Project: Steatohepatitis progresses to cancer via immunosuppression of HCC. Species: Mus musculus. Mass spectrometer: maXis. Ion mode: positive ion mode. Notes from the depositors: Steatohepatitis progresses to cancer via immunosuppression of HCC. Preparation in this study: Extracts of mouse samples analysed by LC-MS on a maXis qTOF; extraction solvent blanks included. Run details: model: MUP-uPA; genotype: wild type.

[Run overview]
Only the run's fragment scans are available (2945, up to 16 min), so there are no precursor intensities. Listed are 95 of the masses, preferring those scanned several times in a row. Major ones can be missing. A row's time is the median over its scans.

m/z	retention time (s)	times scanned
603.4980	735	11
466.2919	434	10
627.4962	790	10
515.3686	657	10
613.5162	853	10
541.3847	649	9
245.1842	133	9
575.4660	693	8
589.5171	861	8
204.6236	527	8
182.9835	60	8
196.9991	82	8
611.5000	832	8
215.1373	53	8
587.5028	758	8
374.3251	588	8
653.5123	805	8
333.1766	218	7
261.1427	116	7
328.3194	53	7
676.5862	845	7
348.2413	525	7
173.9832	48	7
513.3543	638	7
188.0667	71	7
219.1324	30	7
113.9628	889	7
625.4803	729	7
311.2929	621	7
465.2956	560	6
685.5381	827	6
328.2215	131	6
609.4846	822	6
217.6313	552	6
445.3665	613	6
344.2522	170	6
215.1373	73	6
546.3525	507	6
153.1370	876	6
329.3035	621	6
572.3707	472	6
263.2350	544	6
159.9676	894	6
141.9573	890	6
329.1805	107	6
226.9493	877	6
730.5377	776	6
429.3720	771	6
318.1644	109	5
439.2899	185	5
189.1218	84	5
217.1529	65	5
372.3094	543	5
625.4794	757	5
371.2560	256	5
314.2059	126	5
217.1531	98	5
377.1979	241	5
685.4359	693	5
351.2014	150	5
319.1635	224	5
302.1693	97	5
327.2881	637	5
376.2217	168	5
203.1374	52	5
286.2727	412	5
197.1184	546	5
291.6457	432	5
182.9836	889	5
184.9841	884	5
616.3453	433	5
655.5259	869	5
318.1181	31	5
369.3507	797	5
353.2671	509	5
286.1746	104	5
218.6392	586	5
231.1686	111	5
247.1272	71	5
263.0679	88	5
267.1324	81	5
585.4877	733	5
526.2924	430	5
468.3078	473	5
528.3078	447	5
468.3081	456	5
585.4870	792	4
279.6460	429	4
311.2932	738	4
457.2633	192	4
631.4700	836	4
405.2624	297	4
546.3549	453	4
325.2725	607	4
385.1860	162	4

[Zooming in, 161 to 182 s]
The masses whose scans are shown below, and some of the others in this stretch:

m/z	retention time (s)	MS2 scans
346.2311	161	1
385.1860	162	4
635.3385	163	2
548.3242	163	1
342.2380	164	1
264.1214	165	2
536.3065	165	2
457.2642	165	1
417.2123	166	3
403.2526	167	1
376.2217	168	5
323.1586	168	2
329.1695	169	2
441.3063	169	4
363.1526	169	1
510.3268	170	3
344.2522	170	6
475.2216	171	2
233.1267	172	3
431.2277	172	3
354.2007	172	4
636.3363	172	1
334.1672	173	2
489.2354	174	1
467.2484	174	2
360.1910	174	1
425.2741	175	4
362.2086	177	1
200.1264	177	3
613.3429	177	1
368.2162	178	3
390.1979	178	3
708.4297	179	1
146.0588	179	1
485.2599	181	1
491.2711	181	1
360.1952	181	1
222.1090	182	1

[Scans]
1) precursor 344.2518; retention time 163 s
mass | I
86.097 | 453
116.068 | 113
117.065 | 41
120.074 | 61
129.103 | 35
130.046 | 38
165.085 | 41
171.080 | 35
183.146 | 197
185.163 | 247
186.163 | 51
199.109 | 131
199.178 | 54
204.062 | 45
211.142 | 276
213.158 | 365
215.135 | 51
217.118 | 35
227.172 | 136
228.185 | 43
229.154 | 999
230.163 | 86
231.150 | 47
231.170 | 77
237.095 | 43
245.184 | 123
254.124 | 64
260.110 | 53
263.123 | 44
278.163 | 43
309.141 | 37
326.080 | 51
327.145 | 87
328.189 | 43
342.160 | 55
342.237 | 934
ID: Likely formula C17H33N3O4 ([M+H]+, ion C17H34N3O4+).
Fragment ions:
- m/z 245.184 C12H25N2O3+
- m/z 231.150 C14H19N2O+
- m/z 230.163 C14H20N3+
- m/z 229.154 C11H21N2O3+
- m/z 227.172 C12H23N2O2+
- m/z 215.135 C10H19N2O3+
- m/z 213.158 C11H21N2O2+
- m/z 211.142 C11H19N2O2+
- m/z 199.178 C11H23N2O+
- m/z 185.163 C10H21N2O+
- m/z 165.085 C5H13N2O4+
- m/z 117.065 C4H9N2O2+
- m/z 116.068 C5H10NO2+
- m/z 86.097 C5H12N+

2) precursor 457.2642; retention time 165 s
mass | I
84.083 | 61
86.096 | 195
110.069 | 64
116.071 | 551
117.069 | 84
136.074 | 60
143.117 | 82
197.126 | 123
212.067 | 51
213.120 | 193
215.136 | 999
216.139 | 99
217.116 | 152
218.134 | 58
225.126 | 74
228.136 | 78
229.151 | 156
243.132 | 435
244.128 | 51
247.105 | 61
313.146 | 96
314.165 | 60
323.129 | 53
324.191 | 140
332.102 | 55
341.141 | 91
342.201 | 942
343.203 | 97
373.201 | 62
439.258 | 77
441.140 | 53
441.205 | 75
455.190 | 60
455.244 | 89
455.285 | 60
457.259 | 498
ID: Likely formula C21H36N4O7 ([M+H]+, ion C21H37N4O7+).
Fragment ions:
- m/z 457.259 C21H37N4O7+ precursor
- m/z 439.258 C21H35N4O6+
- m/z 342.201 C16H28N3O5+
- m/z 341.141 C14H21N4O6+
- m/z 324.191 C16H26N3O4+
- m/z 313.146 C13H21N4O5+
- m/z 247.105 C13H15N2O3+
- m/z 244.128 C10H18N3O4+
- m/z 243.132 C11H19N2O4+
- m/z 229.151 C11H21N2O3+
- m/z 228.136 C15H18NO+
- m/z 225.126 C16H17O+
- m/z 217.116 C9H17N2O4+
- m/z 215.136 C10H19N2O3+
- m/z 197.126 C10H17N2O2+
- m/z 143.117 C7H15N2O+
- m/z 117.069 C9H9+
- m/z 116.071 C5H10NO2+
- m/z 110.069 C5H8N3+
- m/z 86.096 C5H12N+
Structure candidates for C21H36N4O7 [M+H]+, most likely first:
- CC(C)CC(NC(=O)C(N)CCC(=O)O)C(=O)NC(C(=O)N1CCCC1C(=O)O)C(C)C (in silico) 0.07
- CCC(C)C(NC(=O)C(N)CCC(=O)O)C(=O)NC(C(=O)N1CCCC1C(=O)O)C(C)C (in silico) 0.06
- other 0.87

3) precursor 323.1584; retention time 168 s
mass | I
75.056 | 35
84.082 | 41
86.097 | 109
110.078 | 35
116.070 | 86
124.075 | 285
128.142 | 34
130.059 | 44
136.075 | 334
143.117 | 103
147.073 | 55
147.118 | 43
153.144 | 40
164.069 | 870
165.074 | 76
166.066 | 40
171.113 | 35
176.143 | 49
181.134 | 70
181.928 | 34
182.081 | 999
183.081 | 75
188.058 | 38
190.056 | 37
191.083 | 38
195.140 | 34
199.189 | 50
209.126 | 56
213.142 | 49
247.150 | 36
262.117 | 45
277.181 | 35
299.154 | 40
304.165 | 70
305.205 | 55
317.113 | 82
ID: Tentative composition C16H23N2O5+.
Fragment ions:
- m/z 209.126 C11H17N2O2+
- m/z 182.081 C9H12NO3+
- m/z 181.134 C10H17N2O+
- m/z 176.143 C12H18N+
- m/z 164.069 C9H10NO2+
- m/z 147.118 C11H15+
- m/z 143.117 C7H15N2O+
- m/z 136.075 C8H10NO+
- m/z 124.075 C7H10NO+
- m/z 116.070 C5H10NO2+
- m/z 86.097 C5H12N+

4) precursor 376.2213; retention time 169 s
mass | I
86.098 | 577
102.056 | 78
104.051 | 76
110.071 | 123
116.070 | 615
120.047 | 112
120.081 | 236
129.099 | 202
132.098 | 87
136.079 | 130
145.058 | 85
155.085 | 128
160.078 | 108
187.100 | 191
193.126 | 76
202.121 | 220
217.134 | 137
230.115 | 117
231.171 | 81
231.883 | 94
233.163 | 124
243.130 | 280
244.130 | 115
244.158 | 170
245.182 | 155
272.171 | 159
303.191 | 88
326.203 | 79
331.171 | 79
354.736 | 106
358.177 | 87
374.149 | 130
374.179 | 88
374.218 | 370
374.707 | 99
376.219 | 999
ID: [M+H]+ of C20H29N3O4; a weak lead is Leu-Phe-Pro, CC(C)CC(N)C(=O)NC(Cc1ccccc1)C(=O)N1CCCC1C(=O)O or something close to it. A better scan would help confirm this.
Fragment ions:
- m/z 376.219 C20H30N3O4+ precursor
- m/z 326.203 C16H28N3O4+
- m/z 303.191 C19H27O3+
- m/z 245.182 C12H25N2O3+
- m/z 243.130 C11H19N2O4+
- m/z 233.163 C14H21N2O+
- m/z 230.115 C14H16NO2+
- m/z 217.134 C13H17N2O+
- m/z 202.121 C13H16NO+
- m/z 155.085 C12H11+
- m/z 145.058 C5H9N2O3+
- m/z 120.081 C8H10N+
- m/z 116.070 C5H10NO2+
- m/z 110.071 C5H8N3+
- m/z 104.051 C7H6N+
- m/z 102.056 C4H8NO2+

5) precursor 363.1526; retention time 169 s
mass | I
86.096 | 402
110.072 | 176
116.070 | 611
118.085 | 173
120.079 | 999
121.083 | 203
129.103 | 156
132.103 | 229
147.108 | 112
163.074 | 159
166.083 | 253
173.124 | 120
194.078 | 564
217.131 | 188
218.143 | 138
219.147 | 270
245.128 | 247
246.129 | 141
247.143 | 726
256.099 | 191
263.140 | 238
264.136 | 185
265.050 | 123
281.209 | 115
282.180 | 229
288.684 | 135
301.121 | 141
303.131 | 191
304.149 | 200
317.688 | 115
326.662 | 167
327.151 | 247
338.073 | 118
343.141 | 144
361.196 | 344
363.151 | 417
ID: Tentative composition C18H23N2O6+. The call may need more than this one scan.
Fragment ions:
- m/z 363.151 C18H23N2O6+ precursor
- m/z 304.149 C17H22NO4+
- m/z 303.131 C16H19N2O4+
- m/z 263.140 C14H19N2O3+
- m/z 247.143 C14H19N2O2+
- m/z 245.128 C14H17N2O2+
- m/z 219.147 C13H19N2O+
- m/z 217.131 C13H17N2O+
- m/z 163.074 C10H11O2+
- m/z 120.079 C8H10N+
- m/z 118.085 C5H12NO2+
- m/z 116.070 C5H10NO2+
- m/z 86.096 C5H12N+

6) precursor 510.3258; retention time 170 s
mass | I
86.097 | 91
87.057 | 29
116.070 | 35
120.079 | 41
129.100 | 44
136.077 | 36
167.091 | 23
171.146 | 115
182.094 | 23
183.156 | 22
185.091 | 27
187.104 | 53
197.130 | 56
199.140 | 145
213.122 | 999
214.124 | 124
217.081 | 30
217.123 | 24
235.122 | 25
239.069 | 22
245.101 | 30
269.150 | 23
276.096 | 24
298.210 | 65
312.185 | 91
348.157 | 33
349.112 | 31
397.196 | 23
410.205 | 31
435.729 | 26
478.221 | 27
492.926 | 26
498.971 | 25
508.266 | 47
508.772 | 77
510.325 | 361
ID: [M+H]+ of C25H43N5O6; probably CC(C)C(N)C(=O)NC(C(=O)NC(C(=O)N1CCCC1C(=O)N1CCCC1C(=O)O)C(C)C)C(C)C or a near isomer.
Fragment ions:
- m/z 510.325 C25H44N5O6+ precursor
- m/z 312.185 C10H26N5O6+
- m/z 213.122 C10H17N2O3+
- m/z 197.130 C15H17+
- m/z 120.079 C8H10N+
- m/z 86.097 C5H12N+

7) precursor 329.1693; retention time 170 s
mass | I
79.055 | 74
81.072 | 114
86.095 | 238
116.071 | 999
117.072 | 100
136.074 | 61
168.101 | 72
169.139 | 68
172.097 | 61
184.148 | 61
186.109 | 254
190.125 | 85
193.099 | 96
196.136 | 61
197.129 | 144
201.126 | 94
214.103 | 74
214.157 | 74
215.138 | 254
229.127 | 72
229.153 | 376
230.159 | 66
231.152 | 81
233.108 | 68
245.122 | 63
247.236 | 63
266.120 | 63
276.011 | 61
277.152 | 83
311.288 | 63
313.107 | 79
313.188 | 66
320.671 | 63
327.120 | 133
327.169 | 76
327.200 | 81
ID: Tentative composition C15H25N2O6+. A better scan would help confirm this.
Fragment ions:
- m/z 229.153 C11H21N2O3+
- m/z 215.138 C10H19N2O3+
- m/z 201.126 C14H17O+
- m/z 197.129 C10H17N2O2+
- m/z 172.097 C8H14NO3+
- m/z 168.101 C9H14NO2+
- m/z 136.074 C8H10NO+
- m/z 116.071 C5H10NO2+
- m/z 86.095 C5H12N+
- m/z 79.055 C6H7+

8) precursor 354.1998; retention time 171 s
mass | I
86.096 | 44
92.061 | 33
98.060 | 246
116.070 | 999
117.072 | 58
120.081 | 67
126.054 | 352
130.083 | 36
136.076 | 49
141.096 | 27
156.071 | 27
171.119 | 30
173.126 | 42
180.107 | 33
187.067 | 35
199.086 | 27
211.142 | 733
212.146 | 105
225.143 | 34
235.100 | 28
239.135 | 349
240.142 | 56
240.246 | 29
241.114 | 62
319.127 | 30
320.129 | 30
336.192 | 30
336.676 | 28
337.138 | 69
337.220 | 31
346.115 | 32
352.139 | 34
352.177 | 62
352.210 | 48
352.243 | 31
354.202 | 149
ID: Likely formula C17H27N3O5 ([M+H]+, ion C17H28N3O5+).
Fragment ions:
- m/z 354.202 C17H28N3O5+ precursor
- m/z 241.114 C11H17N2O4+
- m/z 239.135 C12H19N2O3+
- m/z 211.142 C11H19N2O2+
- m/z 173.126 C8H17N2O2+
- m/z 136.076 C8H10NO+
- m/z 126.054 C6H8NO2+
- m/z 120.081 C8H10N+
- m/z 116.070 C5H10NO2+
- m/z 98.060 C5H8NO+
- m/z 86.096 C5H12N+
Structure candidates for C17H27N3O5 [M+H]+, most likely first:
- CCC(C)C(NC(=O)C1CCCN1C=O)C(=O)N1CCCC1C(=O)O (in silico) 0.12
- CC(C)CC(NC(=O)C1CCCN1C=O)C(=O)N1CCCC1C(=O)O (in silico) 0.06
- other 0.82

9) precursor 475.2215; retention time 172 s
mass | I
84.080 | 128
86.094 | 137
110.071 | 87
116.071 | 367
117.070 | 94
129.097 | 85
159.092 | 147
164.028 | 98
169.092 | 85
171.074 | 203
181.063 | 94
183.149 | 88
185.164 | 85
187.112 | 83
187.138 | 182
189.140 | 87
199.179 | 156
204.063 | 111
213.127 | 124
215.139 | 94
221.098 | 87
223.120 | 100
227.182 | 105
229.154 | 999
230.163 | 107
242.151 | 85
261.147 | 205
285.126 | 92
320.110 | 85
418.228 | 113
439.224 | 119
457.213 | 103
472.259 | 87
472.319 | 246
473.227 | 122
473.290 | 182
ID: Likely formula C20H34N4O7S ([M+H]+, ion C20H35N4O7S+). A better scan would help confirm this.
Fragment ions:
- m/z 457.213 C20H33N4O6S+
- m/z 285.126 C13H21N2O3S+
- m/z 230.163 C14H20N3+
- m/z 229.154 C11H21N2O3+
- m/z 227.182 C14H27S+
- m/z 213.127 C15H17O+
- m/z 204.063 C11H10NO3+
- m/z 199.179 C11H23N2O+
- m/z 189.140 C9H21N2S+
- m/z 185.164 C10H21N2O+
- m/z 183.149 C10H19N2O+
- m/z 171.074 C7H11N2O3+
- m/z 159.092 C10H11N2+
- m/z 117.070 C9H9+
- m/z 116.071 C5H10NO2+
- m/z 110.071 C5H8N3+
- m/z 86.094 C5H12N+
- m/z 84.080 C5H10N+
Structure candidates for C20H34N4O7S [M+H]+, most likely first:
- CCC(C)C(NC(=O)C1CCCN1C(=O)C(CCSC)NC(=O)C(N)CC(=O)O)C(=O)O (in silico) 0.08
- CSCCC(NC(=O)C(N)CC(=O)O)C(=O)N1CCCC1C(=O)NC(CC(C)C)C(=O)O (in silico) 0.03
- other 0.89

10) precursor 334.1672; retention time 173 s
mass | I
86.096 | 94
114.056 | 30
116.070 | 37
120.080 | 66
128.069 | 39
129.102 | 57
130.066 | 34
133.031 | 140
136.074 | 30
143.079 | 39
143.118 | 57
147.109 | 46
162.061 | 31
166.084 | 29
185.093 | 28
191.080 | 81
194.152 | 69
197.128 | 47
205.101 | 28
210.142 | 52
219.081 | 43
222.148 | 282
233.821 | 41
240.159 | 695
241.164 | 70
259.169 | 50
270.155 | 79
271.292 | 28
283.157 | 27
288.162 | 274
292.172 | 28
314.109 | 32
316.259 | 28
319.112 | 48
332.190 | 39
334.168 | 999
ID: Likely formula C15H27NO5S ([M+H]+, ion C15H28NO5S+). Class: Carboxylic acids and derivatives.
Fragment ions:
- m/z 334.168 C15H28NO5S+ precursor
- m/z 288.162 C14H26NO3S+
- m/z 259.169 C14H27O2S+
- m/z 240.159 C13H22NO3+
- m/z 222.148 C13H20NO2+
- m/z 219.081 C13H15OS+
- m/z 194.152 C12H20NO+
- m/z 166.084 C9H12NO2+
- m/z 136.074 C8H10NO+
- m/z 133.031 C5H9O2S+
- m/z 130.066 C9H8N+
- m/z 128.069 C6H10NO2+
- m/z 120.080 C8H10N+
- m/z 116.070 C5H10NO2+
- m/z 86.096 C5H12N+
Structure candidates for C15H27NO5S [M+H]+, most likely first:
- CSCCC(NC(=O)CCCCCCCCC(=O)O)C(=O)O (in silico) 0.16
- other 0.84

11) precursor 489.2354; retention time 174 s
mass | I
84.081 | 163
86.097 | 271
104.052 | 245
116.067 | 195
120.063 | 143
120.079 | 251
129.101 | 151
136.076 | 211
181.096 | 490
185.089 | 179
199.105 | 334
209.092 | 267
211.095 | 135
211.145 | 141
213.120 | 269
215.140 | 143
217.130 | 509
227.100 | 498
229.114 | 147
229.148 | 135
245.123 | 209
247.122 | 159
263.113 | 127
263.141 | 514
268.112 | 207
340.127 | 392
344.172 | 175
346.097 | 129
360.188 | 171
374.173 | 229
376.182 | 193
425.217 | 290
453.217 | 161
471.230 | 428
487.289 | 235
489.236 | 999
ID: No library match. No formula scored well. Neutral losses: 2 H2O to 453.217, CH2O2 + H2O to 425.217. By mass alone: 86.097 C5H12N+, 84.081 C5H10N+.

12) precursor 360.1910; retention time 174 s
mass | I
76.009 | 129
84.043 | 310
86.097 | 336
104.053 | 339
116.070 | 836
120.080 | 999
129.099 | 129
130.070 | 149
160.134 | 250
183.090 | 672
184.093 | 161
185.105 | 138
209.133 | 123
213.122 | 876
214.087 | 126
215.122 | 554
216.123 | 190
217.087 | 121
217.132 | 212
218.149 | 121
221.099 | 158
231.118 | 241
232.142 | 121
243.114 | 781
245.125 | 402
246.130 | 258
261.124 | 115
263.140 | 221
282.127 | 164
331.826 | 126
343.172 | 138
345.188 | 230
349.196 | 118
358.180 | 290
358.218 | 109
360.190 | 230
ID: [M+H]+ of C19H25N3O4; a weak lead is Phe-Pro-Pro, NC(Cc1ccccc1)C(=O)N1CCCC1C(=O)N1CCCC1C(=O)O or something close to it. A better scan would help confirm this.
Fragment ions:
- m/z 360.190 C19H26N3O4+ precursor
- m/z 261.124 C14H17N2O3+
- m/z 245.125 C14H17N2O2+
- m/z 232.142 C13H18N3O+
- m/z 231.118 C18H15+
- m/z 218.149 C9H20N3O3+
- m/z 217.132 C13H17N2O+
- m/z 214.087 C13H12NO2+
- m/z 213.122 C10H17N2O3+
- m/z 209.133 C16H17+
- m/z 185.105 C12H13N2+
- m/z 183.090 C12H11N2+
- m/z 160.134 C8H18NO2+
- m/z 120.080 C8H10N+
- m/z 116.070 C5H10NO2+
- m/z 86.097 C5H12N+
- m/z 84.043 C4H6NO+

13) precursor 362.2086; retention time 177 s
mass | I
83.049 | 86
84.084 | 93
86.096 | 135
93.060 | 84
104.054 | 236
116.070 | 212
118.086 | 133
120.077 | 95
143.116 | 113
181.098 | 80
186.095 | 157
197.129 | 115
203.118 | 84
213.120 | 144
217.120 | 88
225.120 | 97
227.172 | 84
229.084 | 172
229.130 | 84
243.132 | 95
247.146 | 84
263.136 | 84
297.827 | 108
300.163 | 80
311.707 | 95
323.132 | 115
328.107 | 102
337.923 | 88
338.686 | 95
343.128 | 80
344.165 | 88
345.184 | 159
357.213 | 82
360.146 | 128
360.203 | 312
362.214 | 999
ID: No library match. No formula scored well. Neutral losses: NH3 to 345.184. By mass alone: 118.086 C5H12NO2+, 116.070 C5H10NO2+, 86.096 C5H12N+.

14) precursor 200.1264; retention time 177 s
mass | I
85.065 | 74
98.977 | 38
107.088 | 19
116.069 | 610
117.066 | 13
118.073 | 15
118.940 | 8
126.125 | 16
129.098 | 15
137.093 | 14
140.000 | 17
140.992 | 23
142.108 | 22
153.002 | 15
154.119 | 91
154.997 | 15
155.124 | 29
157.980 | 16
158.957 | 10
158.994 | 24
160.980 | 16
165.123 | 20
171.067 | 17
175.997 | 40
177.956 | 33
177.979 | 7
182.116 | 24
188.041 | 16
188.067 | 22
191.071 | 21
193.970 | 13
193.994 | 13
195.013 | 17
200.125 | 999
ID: Likely formula C10H17NO3 ([M+H]+, ion C10H18NO3+). A better scan would help confirm this.
Fragment ions:
- m/z 200.125 C10H18NO3+ precursor
- m/z 116.069 C5H10NO2+
- m/z 85.065 C5H9O+

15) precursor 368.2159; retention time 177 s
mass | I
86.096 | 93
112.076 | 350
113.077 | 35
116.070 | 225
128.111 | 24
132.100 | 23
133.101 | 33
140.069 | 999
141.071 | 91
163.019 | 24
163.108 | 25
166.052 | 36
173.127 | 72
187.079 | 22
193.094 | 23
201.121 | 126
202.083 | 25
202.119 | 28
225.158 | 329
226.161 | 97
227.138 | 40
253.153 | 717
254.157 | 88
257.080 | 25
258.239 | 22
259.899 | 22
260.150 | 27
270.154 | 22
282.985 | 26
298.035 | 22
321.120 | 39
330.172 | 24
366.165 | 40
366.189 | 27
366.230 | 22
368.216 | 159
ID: Likely formula C18H29N3O5 ([M+H]+, ion C18H30N3O5+).
Fragment ions:
- m/z 368.216 C18H30N3O5+ precursor
- m/z 253.153 C13H21N2O3+
- m/z 225.158 C12H21N2O2+
- m/z 201.121 C9H17N2O3+
- m/z 173.127 C8H17N2O2+
- m/z 140.069 C7H10NO2+
- m/z 116.070 C5H10NO2+
- m/z 112.076 C6H10NO+
- m/z 86.096 C5H12N+
Structure candidates for C18H29N3O5 [M+H]+, most likely first:
- CCC(C)C(NC(=O)C1CCCN1C(C)=O)C(=O)N1CCCC1C(=O)O (in silico) 0.09
- CC(=O)N1CCCC1C(=O)NC(CC(C)C)C(=O)N1CCCC1C(=O)O (in silico) 0.08
- other 0.83

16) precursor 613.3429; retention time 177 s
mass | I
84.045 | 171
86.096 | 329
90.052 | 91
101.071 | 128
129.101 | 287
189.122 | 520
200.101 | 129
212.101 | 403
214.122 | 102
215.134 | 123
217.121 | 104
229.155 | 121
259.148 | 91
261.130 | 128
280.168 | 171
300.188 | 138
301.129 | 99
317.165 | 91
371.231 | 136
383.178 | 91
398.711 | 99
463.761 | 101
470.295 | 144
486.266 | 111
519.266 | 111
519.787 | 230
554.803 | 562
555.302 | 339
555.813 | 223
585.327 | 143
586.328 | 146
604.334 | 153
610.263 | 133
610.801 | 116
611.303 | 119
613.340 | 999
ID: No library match. No formula scored well. Neutral losses: HCN to 586.328. By mass alone: 101.071 C4H9N2O+, 86.096 C5H12N+, 84.045 C4H6NO+.

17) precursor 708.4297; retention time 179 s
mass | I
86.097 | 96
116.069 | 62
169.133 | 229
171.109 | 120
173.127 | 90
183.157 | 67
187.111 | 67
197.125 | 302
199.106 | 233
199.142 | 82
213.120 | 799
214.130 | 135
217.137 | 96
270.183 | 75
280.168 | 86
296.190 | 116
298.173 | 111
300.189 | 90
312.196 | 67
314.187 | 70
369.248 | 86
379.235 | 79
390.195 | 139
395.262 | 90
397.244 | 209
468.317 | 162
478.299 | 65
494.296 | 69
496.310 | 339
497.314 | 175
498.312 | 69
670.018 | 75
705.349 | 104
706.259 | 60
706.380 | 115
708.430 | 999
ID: [M+H]+ of C34H57N7O9; a weak lead is CC(C)C(NC(=O)C(NC(=O)C1CCCN1C(=O)C(N)C(C)O)C(C)C)C(=O)NC(C(=O)N1CCCC1C(=O)N1CCCC1C(=O)O)C(C)C or something close to it. A better scan would help confirm this.
Fragment ions:
- m/z 708.430 C34H58N7O9+ precursor
- m/z 296.190 C10H26N5O5+
- m/z 270.183 C18H24NO+
- m/z 217.137 C7H17N6O2+
- m/z 214.130 C8H16N5O2+
- m/z 199.142 C10H19N2O2+
- m/z 199.106 C9H15N2O3+
- m/z 187.111 C13H15O+
- m/z 173.127 C8H17N2O2+
- m/z 169.133 C9H17N2O+
- m/z 86.097 C5H12N+

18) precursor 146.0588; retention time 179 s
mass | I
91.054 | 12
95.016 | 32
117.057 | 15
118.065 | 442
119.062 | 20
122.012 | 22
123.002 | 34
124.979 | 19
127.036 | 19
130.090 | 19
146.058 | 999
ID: The ion is C9H8NO+. A better scan would help confirm this.
Fragment ions:
- m/z 146.058 C9H8NO+ precursor
- m/z 118.065 C8H8N+

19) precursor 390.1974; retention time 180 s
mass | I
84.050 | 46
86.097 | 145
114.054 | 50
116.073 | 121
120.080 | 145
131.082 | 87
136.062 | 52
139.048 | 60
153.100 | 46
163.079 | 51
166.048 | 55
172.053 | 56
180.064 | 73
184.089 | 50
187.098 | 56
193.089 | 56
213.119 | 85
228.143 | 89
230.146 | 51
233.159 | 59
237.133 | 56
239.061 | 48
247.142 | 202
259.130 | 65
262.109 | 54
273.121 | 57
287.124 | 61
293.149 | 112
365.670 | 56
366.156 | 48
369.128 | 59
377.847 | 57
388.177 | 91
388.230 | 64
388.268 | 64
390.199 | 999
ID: Elutes with scan 15, and the two masses fit one molecule, C18H29N3O5, as [M+H]+ there and [M+Na]+ here. So this ion is probably C18H29N3NaO5+.
Fragment ions:
- m/z 390.199 C18H29N3NaO5+ precursor
- m/z 293.149 C15H21N2O4+
- m/z 239.061 C8H12N2NaO5+
- m/z 237.133 C14H18N2Na+
- m/z 233.159 C12H22N2NaO+
- m/z 213.119 C8H18N2NaO3+
- m/z 120.080 C8H10N+
- m/z 114.054 C5H8NO2+
- m/z 86.097 C5H12N+

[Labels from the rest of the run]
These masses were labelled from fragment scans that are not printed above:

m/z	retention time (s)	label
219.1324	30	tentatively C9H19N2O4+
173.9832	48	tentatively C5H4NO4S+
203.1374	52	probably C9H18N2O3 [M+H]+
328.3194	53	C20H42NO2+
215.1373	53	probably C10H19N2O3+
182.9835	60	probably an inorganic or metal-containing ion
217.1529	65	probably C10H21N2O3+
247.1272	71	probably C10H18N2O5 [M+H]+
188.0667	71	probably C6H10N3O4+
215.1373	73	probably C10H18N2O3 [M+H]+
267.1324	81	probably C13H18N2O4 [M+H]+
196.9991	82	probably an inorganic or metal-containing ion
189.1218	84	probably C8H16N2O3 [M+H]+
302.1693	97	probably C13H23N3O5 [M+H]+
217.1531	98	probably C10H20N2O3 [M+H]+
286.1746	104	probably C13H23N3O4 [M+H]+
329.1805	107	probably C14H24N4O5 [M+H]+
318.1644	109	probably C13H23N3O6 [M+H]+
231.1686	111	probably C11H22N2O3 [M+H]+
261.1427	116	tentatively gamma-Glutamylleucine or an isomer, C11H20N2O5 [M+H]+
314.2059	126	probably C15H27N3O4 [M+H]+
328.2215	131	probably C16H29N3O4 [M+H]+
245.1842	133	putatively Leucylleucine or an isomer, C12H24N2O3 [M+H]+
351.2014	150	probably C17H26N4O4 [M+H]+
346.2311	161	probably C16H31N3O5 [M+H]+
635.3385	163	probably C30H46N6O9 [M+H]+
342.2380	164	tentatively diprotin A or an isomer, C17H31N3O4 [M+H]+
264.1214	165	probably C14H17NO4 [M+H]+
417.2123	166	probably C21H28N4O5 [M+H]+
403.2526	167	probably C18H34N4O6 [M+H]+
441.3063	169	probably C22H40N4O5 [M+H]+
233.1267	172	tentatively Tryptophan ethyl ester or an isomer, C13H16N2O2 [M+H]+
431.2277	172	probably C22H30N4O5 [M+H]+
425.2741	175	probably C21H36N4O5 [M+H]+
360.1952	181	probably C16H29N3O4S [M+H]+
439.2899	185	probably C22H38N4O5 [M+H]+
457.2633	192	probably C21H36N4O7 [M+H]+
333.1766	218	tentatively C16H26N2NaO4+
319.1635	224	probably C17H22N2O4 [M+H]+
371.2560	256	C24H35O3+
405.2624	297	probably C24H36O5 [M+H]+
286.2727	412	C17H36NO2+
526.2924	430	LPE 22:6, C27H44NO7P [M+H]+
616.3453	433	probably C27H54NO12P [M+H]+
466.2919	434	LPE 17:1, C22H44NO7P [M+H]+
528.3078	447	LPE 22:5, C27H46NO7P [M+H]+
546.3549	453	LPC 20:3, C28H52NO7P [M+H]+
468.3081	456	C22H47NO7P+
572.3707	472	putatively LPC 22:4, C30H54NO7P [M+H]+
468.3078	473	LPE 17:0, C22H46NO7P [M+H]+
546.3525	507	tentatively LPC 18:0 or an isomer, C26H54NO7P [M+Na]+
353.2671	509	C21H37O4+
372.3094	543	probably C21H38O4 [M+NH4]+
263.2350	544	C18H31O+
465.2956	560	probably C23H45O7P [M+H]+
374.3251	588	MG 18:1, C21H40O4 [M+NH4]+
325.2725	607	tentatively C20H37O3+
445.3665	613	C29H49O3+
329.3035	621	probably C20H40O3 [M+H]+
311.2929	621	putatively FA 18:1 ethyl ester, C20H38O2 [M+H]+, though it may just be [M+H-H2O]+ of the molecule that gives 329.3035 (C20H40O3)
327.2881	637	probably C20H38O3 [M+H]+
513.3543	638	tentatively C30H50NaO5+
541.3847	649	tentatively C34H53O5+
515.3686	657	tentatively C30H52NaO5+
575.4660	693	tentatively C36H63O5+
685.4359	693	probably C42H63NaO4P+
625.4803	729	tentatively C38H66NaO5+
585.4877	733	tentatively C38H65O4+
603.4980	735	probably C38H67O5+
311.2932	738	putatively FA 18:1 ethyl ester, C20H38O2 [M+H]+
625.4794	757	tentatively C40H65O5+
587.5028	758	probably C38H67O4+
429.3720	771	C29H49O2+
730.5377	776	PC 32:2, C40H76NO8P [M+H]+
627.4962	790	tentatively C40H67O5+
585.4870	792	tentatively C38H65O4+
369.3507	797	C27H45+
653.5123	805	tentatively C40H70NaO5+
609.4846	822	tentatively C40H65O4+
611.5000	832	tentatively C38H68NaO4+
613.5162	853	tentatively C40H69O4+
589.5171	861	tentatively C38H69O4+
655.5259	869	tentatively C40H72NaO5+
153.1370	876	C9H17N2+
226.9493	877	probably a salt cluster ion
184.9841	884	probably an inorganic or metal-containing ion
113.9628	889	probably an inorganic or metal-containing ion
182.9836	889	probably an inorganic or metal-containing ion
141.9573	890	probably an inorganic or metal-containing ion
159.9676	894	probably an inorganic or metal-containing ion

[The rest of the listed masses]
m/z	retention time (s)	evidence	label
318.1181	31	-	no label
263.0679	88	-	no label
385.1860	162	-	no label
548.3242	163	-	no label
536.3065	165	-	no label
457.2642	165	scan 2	probably C21H36N4O7 [M+H]+
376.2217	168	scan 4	tentatively Leu-Phe-Pro or an isomer, C20H29N3O4 [M+H]+
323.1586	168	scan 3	tentatively C16H23N2O5+
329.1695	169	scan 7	tentatively C15H25N2O6+
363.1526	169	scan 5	tentatively C18H23N2O6+
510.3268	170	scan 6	likely CC(C)C(N)C(=O)NC(C(=O)NC(C(=O)N1CCCC1C(=O)N1CCCC1C(=O)O)C(C)C)C(C)C or an isomer, C25H43N5O6 [M+H]+
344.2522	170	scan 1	probably C17H33N3O4 [M+H]+
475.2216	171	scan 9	probably C20H34N4O7S [M+H]+
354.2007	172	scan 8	probably C17H27N3O5 [M+H]+
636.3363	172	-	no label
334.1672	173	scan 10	probably C15H27NO5S [M+H]+
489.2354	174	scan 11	no label
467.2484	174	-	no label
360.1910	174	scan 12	tentatively Phe-Pro-Pro or an isomer, C19H25N3O4 [M+H]+
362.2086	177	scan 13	no label
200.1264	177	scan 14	probably C10H17NO3 [M+H]+
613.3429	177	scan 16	no label
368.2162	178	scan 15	probably C18H29N3O5 [M+H]+
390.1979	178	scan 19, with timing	probably [M+Na]+ of the molecule that gives 368.2162 (C18H29N3O5)
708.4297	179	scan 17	tentatively CC(C)C(NC(=O)C(NC(=O)C1CCCN1C(=O)C(N)C(C)O)C(C)C)C(=O)NC(C(=O)N1CCCC1C(=O)N1CCCC1C(=O)O)C(C)C or an isomer, C34H57N7O9 [M+H]+
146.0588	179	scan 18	probably C9H8NO+
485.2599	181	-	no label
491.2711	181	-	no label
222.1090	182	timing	probably [M+Na]+ of the molecule that gives 200.1264 (C10H17NO3)
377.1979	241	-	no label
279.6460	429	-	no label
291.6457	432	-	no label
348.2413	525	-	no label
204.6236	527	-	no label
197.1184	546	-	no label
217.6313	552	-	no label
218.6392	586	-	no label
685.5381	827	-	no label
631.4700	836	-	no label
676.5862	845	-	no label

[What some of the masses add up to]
- At 177 s, 2 masses probably come from one molecule, C10H17NO3: 200.1264 [M+H]+ and 222.1090 [M+Na]+.
- At 178 s, 2 masses probably come from one molecule, C18H29N3O5: 368.2162 [M+H]+ and 390.1979 [M+Na]+.